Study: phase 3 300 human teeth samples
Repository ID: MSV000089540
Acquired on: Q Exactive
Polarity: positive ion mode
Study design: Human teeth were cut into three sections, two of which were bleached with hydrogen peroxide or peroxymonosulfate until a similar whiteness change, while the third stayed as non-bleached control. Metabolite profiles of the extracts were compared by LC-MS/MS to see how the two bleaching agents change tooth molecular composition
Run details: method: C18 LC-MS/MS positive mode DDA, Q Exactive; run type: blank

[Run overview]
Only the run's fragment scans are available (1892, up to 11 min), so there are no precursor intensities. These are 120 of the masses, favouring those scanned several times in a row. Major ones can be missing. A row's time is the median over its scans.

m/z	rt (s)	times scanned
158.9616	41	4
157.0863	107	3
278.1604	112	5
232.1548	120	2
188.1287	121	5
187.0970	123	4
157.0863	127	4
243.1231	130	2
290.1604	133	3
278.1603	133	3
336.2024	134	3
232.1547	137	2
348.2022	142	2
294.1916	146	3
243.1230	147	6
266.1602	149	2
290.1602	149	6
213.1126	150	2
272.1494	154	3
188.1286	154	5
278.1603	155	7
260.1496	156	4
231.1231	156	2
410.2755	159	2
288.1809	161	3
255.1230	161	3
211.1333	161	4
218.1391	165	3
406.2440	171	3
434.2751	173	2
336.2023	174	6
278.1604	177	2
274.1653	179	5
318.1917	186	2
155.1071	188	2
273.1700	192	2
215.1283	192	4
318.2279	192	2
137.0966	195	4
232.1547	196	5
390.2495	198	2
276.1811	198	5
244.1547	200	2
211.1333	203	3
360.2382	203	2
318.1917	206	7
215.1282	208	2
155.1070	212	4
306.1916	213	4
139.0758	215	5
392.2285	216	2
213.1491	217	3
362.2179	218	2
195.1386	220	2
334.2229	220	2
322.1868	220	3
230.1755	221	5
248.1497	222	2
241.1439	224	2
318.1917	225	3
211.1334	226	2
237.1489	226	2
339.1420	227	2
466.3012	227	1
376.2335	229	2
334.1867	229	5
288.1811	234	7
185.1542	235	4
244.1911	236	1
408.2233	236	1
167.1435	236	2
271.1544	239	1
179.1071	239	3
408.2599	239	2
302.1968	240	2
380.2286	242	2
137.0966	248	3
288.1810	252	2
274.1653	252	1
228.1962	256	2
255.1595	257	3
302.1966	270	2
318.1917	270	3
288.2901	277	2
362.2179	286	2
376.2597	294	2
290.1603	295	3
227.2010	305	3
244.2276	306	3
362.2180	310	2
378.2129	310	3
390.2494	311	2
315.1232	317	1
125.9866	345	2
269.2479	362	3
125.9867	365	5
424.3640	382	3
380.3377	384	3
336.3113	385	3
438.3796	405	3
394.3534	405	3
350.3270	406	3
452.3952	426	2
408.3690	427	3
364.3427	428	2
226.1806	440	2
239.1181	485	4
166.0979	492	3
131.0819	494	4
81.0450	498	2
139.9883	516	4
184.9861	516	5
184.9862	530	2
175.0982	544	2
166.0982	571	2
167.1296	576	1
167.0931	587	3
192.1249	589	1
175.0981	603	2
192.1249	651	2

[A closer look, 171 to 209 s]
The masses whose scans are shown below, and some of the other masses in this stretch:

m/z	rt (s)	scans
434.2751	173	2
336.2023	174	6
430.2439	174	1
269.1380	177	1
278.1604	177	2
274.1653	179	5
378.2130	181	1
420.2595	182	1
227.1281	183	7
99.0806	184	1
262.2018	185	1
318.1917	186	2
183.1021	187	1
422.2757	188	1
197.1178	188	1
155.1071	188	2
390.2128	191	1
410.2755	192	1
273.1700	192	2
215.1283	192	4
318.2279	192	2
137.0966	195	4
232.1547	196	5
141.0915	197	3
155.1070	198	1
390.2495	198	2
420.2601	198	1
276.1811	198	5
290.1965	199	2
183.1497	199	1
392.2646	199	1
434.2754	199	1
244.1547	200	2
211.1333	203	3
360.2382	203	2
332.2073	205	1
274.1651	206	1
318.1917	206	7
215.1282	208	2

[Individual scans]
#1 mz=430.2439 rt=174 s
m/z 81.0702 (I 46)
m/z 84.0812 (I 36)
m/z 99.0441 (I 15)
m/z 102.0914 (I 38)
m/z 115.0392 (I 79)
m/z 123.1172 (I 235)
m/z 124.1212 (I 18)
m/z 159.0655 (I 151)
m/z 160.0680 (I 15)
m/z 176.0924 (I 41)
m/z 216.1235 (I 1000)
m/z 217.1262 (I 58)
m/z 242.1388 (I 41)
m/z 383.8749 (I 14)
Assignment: Likely COC(=O)CCC(=O)OCCN1C(C)(C)CC(OC(=O)CCC(=O)OC)CC1(C)C (C21H35NO8, [M+H]+). Likely class: Carboxylic acids and derivatives.
Possible structures for C21H35NO8 [M+H]+ (probability): COC(=O)CCC(=O)OCCN1C(C)(C)CC(OC(=O)CCC(=O)OC)CC1(C)C 0.78; something else 0.22
Peak formulas, by exact mass: 242.1388: C12H20NO4+ loss of C9H16O4; 216.1235: C10H18NO4+; 176.0924: C7H14NO4+; 159.0655: C7H11O4+ (piece *CCOC(=O)CCC(=O)OC); 123.1172: C9H15+; 115.0392: C5H7O3+ (piece *C(=O)CCC(=O)OC); 81.0702: C6H9+

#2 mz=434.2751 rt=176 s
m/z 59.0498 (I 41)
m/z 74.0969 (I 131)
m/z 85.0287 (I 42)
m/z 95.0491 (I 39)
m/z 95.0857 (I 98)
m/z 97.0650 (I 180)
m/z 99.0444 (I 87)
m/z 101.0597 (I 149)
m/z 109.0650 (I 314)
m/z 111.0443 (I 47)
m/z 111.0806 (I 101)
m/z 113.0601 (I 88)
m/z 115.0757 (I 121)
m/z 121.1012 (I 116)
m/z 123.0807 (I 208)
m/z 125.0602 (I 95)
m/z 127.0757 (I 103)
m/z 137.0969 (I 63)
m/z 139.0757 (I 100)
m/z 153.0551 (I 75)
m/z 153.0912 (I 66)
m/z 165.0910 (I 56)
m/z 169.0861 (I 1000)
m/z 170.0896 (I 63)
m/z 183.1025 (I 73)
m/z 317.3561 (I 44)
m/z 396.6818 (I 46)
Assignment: Ion C21H40NO8+, likely [M+NH4]+ of C21H36O8; structure open.
Peak formulas, by exact mass: 183.1025: C10H15O3+; 169.0861: C9H13O3+; 165.0910: C10H13O2+; 153.0912: C9H13O2+; 153.0551: C8H9O3+; 139.0757: C8H11O2+; 137.0969: C9H13O+; 127.0757: C7H11O2+; 125.0602: C7H9O2+; 121.1012: C9H13+; 115.0757: C6H11O2+; 113.0601: C6H9O2+; 111.0806: C7H11O+; 111.0443: C6H7O2+; 109.0650: C7H9O+; 101.0597: C5H9O2+; 99.0444: C5H7O2+; 97.0650: C6H9O+; 95.0857: C7H11+; 85.0287: C4H5O2+; 59.0498: C3H7O+

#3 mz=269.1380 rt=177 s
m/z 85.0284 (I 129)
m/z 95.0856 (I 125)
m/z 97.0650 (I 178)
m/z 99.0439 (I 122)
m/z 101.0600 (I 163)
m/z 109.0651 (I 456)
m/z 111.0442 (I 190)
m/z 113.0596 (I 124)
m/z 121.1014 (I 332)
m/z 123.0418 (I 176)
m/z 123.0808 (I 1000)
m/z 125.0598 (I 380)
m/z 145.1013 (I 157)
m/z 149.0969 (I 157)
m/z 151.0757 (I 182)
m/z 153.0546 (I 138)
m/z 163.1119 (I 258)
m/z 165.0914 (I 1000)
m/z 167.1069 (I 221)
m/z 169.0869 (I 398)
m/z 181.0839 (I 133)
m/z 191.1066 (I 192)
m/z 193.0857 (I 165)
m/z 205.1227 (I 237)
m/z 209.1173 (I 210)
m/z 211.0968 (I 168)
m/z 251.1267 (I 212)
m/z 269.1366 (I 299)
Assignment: The ion is C14H21O5+. A better scan would help confirm this.
Peak formulas, by exact mass: 269.1366: precursor; 211.0968: C11H15O4+ loss of C3H6O; 209.1173: C12H17O3+ loss of C2H4O2; 205.1227: C13H17O2+ loss of CH2O2 + H2O; 193.0857: C11H13O3+ loss of C3H8O2; 191.1066: C12H15O2+ loss of C2H6O3; 169.0869: C9H13O3+ loss of C5H8O2; 167.1069: C10H15O2+ loss of C4H6O3; 165.0914: C10H13O2+ loss of C4H8O3; 163.1119: C11H15O+ loss of C3H6O4; 153.0546: C8H9O3+ loss of C6H12O2; 151.0757: C9H11O2+ loss of C5H10O3; 149.0969: C10H13O+ loss of C4H8O4; 145.1013: C11H13+ loss of C3H8O5; 125.0598: C7H9O2+ loss of C7H12O3; 121.1014: C9H13+ loss of C5H8O5; 113.0596: C6H9O2+ loss of C8H12O3; 111.0442: C6H7O2+ loss of C8H14O3; 109.0651: C7H9O+ loss of C7H12O4; 101.0600: C5H9O2+ loss of C9H12O3; 99.0439: C5H7O2+ loss of C9H14O3; 97.0650: C6H9O+ loss of C8H12O4; 95.0856: C7H11+ loss of C7H10O5; 85.0284: C4H5O2+ loss of C10H16O3

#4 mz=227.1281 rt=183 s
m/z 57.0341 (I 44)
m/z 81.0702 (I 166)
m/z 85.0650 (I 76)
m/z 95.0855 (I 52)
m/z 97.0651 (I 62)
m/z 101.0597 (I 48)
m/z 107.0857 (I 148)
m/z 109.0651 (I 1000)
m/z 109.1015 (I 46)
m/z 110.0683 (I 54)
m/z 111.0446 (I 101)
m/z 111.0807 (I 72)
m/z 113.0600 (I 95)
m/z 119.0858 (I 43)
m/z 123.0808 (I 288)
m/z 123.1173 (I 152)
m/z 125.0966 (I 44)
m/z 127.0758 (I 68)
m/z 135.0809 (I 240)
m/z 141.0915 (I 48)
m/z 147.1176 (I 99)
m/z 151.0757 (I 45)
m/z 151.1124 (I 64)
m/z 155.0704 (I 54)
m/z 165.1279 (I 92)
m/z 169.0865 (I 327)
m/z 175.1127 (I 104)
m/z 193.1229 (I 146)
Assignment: Ion C12H19O4+, likely [M+H]+ of C12H18O4; structure open.
Peak formulas, by exact mass: 169.0865: C9H13O3+ loss of C3H6O; 165.1279: C11H17O+ loss of CH2O3; 155.0704: C8H11O3+ loss of C4H8O; 151.1124: C10H15O+ loss of C2H4O3; 151.0757: C9H11O2+ loss of C3H8O2; 147.1176: C11H15+ loss of CH4O4; 141.0915: C8H13O2+ loss of C4H6O2; 135.0809: C9H11O+ loss of C3H8O3; 127.0758: C7H11O2+ loss of C5H8O2; 125.0966: C8H13O+ loss of C4H6O3; 123.1173: C9H15+ loss of C3H4O4; 119.0858: C9H11+ loss of C3H8O4; 113.0600: C6H9O2+ loss of C6H10O2; 111.0807: C7H11O+ loss of C5H8O3; 111.0446: C6H7O2+ loss of C6H12O2; 109.1015: C8H13+ loss of C4H6O4; 109.0651: C7H9O+ loss of C5H10O3; 107.0857: C8H11+ loss of C4H8O4; 101.0597: C5H9O2+ loss of C7H10O2; 97.0651: C6H9O+ loss of C6H10O3; 95.0855: C7H11+ loss of C5H8O4; 85.0650: C5H9O+ loss of C7H10O3; 81.0702: C6H9+ loss of C6H10O4; 57.0341: C3H5O+ loss of C9H14O3

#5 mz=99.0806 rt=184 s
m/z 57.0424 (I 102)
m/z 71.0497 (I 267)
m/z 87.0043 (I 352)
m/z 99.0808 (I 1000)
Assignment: Ion C6H11O+, likely [M+H]+ of C6H10O; structure open.

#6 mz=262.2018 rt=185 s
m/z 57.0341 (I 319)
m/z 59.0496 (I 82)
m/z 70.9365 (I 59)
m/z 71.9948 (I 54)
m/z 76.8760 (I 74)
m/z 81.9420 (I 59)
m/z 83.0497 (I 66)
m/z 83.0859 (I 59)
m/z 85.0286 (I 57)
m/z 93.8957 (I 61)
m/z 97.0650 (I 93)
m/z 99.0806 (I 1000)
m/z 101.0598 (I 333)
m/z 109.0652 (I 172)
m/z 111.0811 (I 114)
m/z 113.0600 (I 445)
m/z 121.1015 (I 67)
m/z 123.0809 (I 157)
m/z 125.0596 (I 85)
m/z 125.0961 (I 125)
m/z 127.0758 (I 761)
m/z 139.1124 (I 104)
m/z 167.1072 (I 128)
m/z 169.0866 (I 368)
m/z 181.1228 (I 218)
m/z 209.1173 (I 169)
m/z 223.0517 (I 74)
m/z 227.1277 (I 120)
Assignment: Ion C13H28NO4+, likely [M+NH4]+ of C13H24O4; structure open.
Peak formulas, by exact mass: 181.1228: C11H17O2+; 167.1072: C10H15O2+; 139.1124: C9H15O+; 127.0758: C7H11O2+; 125.0961: C8H13O+; 125.0596: C7H9O2+; 121.1015: C9H13+; 113.0600: C6H9O2+; 111.0811: C7H11O+; 109.0652: C7H9O+; 101.0598: C5H9O2+ loss of C8H19NO2; 99.0806: C6H11O+ loss of C7H17NO3; 97.0650: C6H9O+; 85.0286: C4H5O2+; 83.0859: C6H11+ loss of C7H17NO4; 83.0497: C5H7O+; 59.0496: C3H7O+; 57.0341: C3H5O+

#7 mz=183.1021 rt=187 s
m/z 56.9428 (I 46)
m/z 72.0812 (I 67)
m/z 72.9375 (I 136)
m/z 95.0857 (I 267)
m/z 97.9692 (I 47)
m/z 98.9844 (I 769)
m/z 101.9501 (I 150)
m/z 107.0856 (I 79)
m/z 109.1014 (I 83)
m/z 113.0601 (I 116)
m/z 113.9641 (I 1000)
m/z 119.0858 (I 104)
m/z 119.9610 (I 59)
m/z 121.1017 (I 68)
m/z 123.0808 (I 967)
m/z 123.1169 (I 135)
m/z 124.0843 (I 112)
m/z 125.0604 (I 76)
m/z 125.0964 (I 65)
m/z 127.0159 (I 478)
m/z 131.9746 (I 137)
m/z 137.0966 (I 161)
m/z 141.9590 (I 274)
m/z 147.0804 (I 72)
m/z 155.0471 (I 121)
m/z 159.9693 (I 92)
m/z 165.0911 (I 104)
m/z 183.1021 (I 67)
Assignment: Ion C10H15O3+, likely [M+H]+ of C10H14O3; structure open. Some main peaks are unassigned, so the spectrum may be mixed.

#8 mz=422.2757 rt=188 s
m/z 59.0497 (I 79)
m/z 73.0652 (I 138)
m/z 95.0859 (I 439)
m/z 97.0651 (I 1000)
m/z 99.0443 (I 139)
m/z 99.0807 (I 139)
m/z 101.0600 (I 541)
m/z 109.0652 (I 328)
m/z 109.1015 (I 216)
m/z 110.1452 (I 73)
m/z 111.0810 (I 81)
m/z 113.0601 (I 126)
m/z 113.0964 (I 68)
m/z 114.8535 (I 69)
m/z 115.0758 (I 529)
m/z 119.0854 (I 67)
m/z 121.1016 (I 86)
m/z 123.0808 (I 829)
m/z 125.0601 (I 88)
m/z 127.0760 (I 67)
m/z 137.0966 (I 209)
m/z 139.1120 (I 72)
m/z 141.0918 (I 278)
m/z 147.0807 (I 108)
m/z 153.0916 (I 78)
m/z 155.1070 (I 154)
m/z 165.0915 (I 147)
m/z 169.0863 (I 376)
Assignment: Ion C20H40NO8+, likely [M+NH4]+ of C20H36O8; structure open.
Peak formulas, by exact mass: 169.0863: C9H13O3+; 165.0915: C10H13O2+; 155.1070: C9H15O2+; 153.0916: C9H13O2+; 147.0807: C10H11O+; 141.0918: C8H13O2+; 139.1120: C9H15O+; 137.0966: C9H13O+; 127.0760: C7H11O2+; 125.0601: C7H9O2+; 121.1016: C9H13+; 119.0854: C9H11+; 115.0758: C6H11O2+; 113.0964: C7H13O+; 113.0601: C6H9O2+; 111.0810: C7H11O+; 109.1015: C8H13+; 109.0652: C7H9O+; 101.0600: C5H9O2+; 99.0807: C6H11O+; 99.0443: C5H7O2+; 97.0651: C6H9O+; 95.0859: C7H11+; 73.0652: C4H9O+; 59.0497: C3H7O+

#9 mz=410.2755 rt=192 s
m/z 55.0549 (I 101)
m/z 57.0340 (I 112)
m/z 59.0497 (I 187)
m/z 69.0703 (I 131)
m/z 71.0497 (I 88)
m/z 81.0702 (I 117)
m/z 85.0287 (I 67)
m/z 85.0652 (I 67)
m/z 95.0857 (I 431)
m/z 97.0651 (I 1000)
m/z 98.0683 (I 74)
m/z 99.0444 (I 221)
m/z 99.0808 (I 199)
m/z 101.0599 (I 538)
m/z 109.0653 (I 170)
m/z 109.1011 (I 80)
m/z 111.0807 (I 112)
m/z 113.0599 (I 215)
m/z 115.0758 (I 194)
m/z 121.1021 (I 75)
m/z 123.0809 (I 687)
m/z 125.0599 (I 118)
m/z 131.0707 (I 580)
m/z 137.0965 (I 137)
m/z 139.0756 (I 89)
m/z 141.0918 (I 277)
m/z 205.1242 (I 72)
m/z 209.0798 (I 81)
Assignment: Ion C19H40NO8+, likely [M+NH4]+ of C19H36O8; structure open.
Peak formulas, by exact mass: 141.0918: C8H13O2+; 139.0756: C8H11O2+; 137.0965: C9H13O+; 131.0707: C6H11O3+; 125.0599: C7H9O2+; 121.1021: C9H13+; 115.0758: C6H11O2+; 113.0599: C6H9O2+; 111.0807: C7H11O+; 109.1011: C8H13+; 109.0653: C7H9O+; 101.0599: C5H9O2+; 99.0808: C6H11O+; 99.0444: C5H7O2+; 97.0651: C6H9O+; 95.0857: C7H11+; 85.0652: C5H9O+; 85.0287: C4H5O2+; 81.0702: C6H9+; 71.0497: C4H7O+; 69.0703: C5H9+; 59.0497: C3H7O+; 57.0340: C3H5O+; 55.0549: C4H7+

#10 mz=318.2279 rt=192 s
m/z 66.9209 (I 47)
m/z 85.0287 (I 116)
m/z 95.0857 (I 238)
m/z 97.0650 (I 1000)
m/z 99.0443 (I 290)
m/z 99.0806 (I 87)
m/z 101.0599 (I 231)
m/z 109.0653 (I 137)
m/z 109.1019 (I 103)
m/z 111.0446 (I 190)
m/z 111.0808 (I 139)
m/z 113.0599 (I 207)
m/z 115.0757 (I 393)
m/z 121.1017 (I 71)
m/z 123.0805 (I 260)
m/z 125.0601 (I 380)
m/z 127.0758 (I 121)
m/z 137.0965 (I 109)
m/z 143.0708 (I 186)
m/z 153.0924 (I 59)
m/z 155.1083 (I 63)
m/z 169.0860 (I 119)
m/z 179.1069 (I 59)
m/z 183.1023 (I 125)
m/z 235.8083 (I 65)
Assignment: Ion C16H32NO5+, likely [M+NH4]+ of C16H28O5; structure open.
Peak formulas, by exact mass: 169.0860: C9H13O3+; 153.0924: C9H13O2+; 143.0708: C7H11O3+ loss of C9H21NO2; 137.0965: C9H13O+; 127.0758: C7H11O2+ loss of C9H21NO3; 125.0601: C7H9O2+; 121.1017: C9H13+; 115.0757: C6H11O2+; 113.0599: C6H9O2+; 111.0808: C7H11O+; 111.0446: C6H7O2+; 109.1019: C8H13+; 109.0653: C7H9O+; 101.0599: C5H9O2+; 99.0806: C6H11O+; 99.0443: C5H7O2+; 97.0650: C6H9O+; 95.0857: C7H11+; 85.0287: C4H5O2+

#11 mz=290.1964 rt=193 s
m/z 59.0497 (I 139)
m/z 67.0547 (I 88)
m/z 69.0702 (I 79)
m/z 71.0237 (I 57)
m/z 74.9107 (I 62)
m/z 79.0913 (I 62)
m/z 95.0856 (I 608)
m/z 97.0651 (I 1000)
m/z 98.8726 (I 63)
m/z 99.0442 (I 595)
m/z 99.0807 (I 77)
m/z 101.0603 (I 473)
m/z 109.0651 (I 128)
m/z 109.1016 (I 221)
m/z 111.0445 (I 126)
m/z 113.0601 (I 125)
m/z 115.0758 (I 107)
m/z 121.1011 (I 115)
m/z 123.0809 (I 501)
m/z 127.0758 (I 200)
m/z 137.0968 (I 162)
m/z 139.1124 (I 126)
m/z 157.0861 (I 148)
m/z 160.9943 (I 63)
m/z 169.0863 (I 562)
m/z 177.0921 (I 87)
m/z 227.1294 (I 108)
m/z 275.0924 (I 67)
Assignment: Ion C14H28NO5+, likely [M+NH4]+ of C14H24O5; structure open.
Peak formulas, by exact mass: 227.1294: C12H19O4+; 177.0921: C11H13O2+; 157.0861: C8H13O3+ loss of C6H15NO2; 139.1124: C9H15O+ loss of C5H13NO4; 137.0968: C9H13O+; 127.0758: C7H11O2+ loss of C7H17NO3; 121.1011: C9H13+; 115.0758: C6H11O2+ loss of C8H17NO3; 113.0601: C6H9O2+ loss of C8H19NO3; 111.0445: C6H7O2+; 109.1016: C8H13+ loss of C6H15NO5; 109.0651: C7H9O+; 101.0603: C5H9O2+ loss of C9H19NO3; 99.0807: C6H11O+ loss of C8H17NO4; 99.0442: C5H7O2+ loss of C9H21NO3; 97.0651: C6H9O+ loss of C8H19NO4; 95.0856: C7H11+ loss of C7H17NO5; 69.0702: C5H9+; 67.0547: C5H7+; 59.0497: C3H7O+

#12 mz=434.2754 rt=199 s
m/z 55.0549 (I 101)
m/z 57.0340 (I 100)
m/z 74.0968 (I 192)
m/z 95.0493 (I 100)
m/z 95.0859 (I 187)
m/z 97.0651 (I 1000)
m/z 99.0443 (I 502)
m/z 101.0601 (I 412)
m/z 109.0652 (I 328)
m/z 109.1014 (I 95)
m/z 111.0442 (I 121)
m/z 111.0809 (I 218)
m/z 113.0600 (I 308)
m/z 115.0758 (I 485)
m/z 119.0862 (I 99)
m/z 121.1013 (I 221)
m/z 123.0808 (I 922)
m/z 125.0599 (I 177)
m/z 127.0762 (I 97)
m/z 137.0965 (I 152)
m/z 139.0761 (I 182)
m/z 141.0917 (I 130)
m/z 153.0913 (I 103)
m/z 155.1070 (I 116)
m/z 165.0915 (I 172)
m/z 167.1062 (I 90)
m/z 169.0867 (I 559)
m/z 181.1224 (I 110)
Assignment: Ion C21H40NO8+, likely [M+NH4]+ of C21H36O8; structure open.
Peak formulas, by exact mass: 181.1224: C11H17O2+; 169.0867: C9H13O3+; 167.1062: C10H15O2+; 165.0915: C10H13O2+; 155.1070: C9H15O2+; 153.0913: C9H13O2+; 141.0917: C8H13O2+; 139.0761: C8H11O2+; 137.0965: C9H13O+; 127.0762: C7H11O2+; 125.0599: C7H9O2+; 121.1013: C9H13+; 119.0862: C9H11+; 115.0758: C6H11O2+; 113.0600: C6H9O2+; 111.0809: C7H11O+; 111.0442: C6H7O2+; 109.1014: C8H13+; 109.0652: C7H9O+; 101.0601: C5H9O2+; 99.0443: C5H7O2+; 97.0651: C6H9O+; 95.0859: C7H11+; 95.0493: C6H7O+; 57.0340: C3H5O+; 55.0549: C4H7+

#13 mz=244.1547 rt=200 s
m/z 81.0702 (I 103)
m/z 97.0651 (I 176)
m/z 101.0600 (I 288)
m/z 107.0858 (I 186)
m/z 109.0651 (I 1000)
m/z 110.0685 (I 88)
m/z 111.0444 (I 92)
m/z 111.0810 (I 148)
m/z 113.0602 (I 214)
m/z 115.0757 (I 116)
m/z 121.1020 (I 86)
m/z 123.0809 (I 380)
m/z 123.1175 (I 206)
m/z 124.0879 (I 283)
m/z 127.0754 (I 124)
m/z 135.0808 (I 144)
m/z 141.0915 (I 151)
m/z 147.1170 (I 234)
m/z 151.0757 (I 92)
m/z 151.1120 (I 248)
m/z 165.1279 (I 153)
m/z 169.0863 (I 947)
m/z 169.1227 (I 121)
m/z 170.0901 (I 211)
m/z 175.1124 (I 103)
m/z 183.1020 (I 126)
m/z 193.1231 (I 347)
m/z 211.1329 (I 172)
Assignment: Ion C12H22NO4+, likely [M+NH4]+ of C12H18O4; structure open.
Peak formulas, by exact mass: 183.1020: C10H15O3+ loss of C2H7NO; 169.1227: C10H17O2+ loss of C2H5NO2; 169.0863: C9H13O3+ loss of C3H9NO; 165.1279: C11H17O+ loss of CH5NO3; 151.1120: C10H15O+ loss of C2H7NO3; 151.0757: C9H11O2+; 147.1170: C11H15+; 141.0915: C8H13O2+ loss of C4H9NO2; 135.0808: C9H11O+; 127.0754: C7H11O2+ loss of C5H11NO2; 123.1175: C9H15+ loss of C3H7NO4; 121.1020: C9H13+ loss of C3H9NO4; 115.0757: C6H11O2+ loss of C6H11NO2; 113.0602: C6H9O2+ loss of C6H13NO2; 111.0810: C7H11O+ loss of C5H11NO3; 111.0444: C6H7O2+ loss of C6H15NO2; 109.0651: C7H9O+ loss of C5H13NO3; 107.0858: C8H11+ loss of C4H11NO4; 101.0600: C5H9O2+ loss of C7H13NO2; 97.0651: C6H9O+ loss of C6H13NO3; 81.0702: C6H9+ loss of C6H13NO4

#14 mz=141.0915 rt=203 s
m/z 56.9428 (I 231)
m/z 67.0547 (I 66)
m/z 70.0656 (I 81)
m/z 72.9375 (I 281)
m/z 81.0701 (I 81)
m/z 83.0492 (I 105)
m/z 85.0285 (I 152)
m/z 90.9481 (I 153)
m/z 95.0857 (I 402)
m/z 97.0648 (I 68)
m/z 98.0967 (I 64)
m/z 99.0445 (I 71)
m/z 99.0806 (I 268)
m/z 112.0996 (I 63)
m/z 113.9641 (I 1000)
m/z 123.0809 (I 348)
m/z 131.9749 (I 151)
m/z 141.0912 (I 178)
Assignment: Ion C8H13O2+, likely [M+H]+ of C8H12O2; structure open. Some main peaks are unassigned, so the spectrum may be mixed.

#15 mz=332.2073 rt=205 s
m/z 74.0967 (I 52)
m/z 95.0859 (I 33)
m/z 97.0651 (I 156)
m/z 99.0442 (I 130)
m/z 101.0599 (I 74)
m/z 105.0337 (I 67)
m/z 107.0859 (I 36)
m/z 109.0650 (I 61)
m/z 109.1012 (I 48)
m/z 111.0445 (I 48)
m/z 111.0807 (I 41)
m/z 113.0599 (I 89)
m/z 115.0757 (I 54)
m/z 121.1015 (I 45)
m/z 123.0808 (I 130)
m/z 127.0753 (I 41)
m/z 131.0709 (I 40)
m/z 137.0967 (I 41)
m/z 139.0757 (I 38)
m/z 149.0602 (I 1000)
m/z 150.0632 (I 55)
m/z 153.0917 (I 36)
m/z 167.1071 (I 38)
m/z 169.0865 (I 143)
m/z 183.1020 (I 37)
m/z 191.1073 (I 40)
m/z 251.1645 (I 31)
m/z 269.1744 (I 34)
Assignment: Ion C16H30NO6+, likely [M+NH4]+ of C16H26O6; structure open. A better scan would help confirm this.
Peak formulas, by exact mass: 169.0865: C9H13O3+ loss of C7H17NO3; 149.0602: C9H9O2+; 137.0967: C9H13O+ loss of C7H17NO5; 131.0709: C6H11O3+; 127.0753: C7H11O2+; 121.1015: C9H13+; 115.0757: C6H11O2+; 113.0599: C6H9O2+; 111.0807: C7H11O+; 111.0445: C6H7O2+; 109.1012: C8H13+; 109.0650: C7H9O+; 105.0337: C7H5O+; 101.0599: C5H9O2+; 99.0442: C5H7O2+; 97.0651: C6H9O+

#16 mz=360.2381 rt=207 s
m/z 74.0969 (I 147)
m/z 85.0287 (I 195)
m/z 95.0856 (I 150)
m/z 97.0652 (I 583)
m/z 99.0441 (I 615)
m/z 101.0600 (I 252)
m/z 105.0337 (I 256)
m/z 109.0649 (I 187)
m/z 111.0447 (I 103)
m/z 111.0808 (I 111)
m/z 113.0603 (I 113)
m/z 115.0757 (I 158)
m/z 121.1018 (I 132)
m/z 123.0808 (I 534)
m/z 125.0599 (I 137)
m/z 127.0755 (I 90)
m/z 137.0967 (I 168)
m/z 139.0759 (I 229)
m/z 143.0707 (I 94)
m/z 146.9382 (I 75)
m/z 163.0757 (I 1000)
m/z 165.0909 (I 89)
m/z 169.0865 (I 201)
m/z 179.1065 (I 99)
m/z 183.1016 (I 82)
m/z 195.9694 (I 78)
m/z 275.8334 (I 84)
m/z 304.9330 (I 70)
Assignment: Ranked ion formulas (unconfirmed): C18H34NO6+ 0.90. If C18H34NO6+: fragments: 183.1016 C10H15O3+, 179.1065 C11H15O2+, 169.0865 C9H13O3+, 165.0909 C10H13O2+, 163.0757 C10H11O2+, 143.0707 C7H11O3+, 139.0759 C8H11O2+, 137.0967 C9H13O+, 127.0755 C7H11O2+, 125.0599 C7H9O2+, 121.1018 C9H13+, 115.0757 C6H11O2+, 113.0603 C6H9O2+, 111.0808 C7H11O+, 111.0447 C6H7O2+, 109.0649 C7H9O+, 105.0337 C7H5O+, 101.0600 C5H9O2+, 99.0441 C5H7O2+, 97.0652 C6H9O+, 95.0856 C7H11+, 85.0287 C4H5O2+, 74.0969 C4H12N+.

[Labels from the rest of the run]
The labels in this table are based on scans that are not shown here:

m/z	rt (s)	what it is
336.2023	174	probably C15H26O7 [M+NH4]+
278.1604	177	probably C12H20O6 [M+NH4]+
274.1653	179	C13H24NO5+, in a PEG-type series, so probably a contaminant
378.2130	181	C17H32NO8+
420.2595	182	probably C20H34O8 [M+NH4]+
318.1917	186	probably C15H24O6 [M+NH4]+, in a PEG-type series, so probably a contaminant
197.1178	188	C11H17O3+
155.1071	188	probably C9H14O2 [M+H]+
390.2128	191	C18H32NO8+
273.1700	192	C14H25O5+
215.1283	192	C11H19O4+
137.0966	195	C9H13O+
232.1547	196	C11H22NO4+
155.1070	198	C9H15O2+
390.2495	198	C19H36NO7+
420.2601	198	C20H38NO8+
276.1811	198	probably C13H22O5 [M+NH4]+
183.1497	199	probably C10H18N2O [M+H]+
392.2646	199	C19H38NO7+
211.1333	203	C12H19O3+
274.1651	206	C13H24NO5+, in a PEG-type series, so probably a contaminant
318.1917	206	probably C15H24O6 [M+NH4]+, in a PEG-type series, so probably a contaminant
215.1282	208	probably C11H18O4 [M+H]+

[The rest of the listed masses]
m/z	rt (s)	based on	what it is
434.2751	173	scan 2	probably C21H36O8 [M+NH4]+
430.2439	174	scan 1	likely COC(=O)CCC(=O)OCCN1C(C)(C)CC(OC(=O)CCC(=O)OC)CC1(C)C, C21H35NO8 [M+H]+, usually a lab contaminant
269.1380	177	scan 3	probably C14H21O5+
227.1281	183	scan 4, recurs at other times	probably C12H18O4 [M+H]+ (perhaps background, or a peak's tail)
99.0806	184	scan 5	probably C6H10O [M+H]+
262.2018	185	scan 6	probably C13H24O4 [M+NH4]+
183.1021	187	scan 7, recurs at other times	probably C10H14O3 [M+H]+ (the spectrum may be mixed) (perhaps background, or a peak's tail)
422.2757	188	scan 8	probably C20H36O8 [M+NH4]+
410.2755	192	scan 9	probably C19H36O8 [M+NH4]+
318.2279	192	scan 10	probably C16H28O5 [M+NH4]+
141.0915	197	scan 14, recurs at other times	probably C8H12O2 [M+H]+ (the spectrum may be mixed) (perhaps background, or a peak's tail)
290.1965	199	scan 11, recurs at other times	probably C14H24O5 [M+NH4]+ (perhaps background, or a peak's tail)
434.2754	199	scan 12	probably C21H36O8 [M+NH4]+
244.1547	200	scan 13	probably C12H18O4 [M+NH4]+
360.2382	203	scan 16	unlabelled
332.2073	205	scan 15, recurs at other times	probably C16H26O6 [M+NH4]+ (perhaps background, or a peak's tail)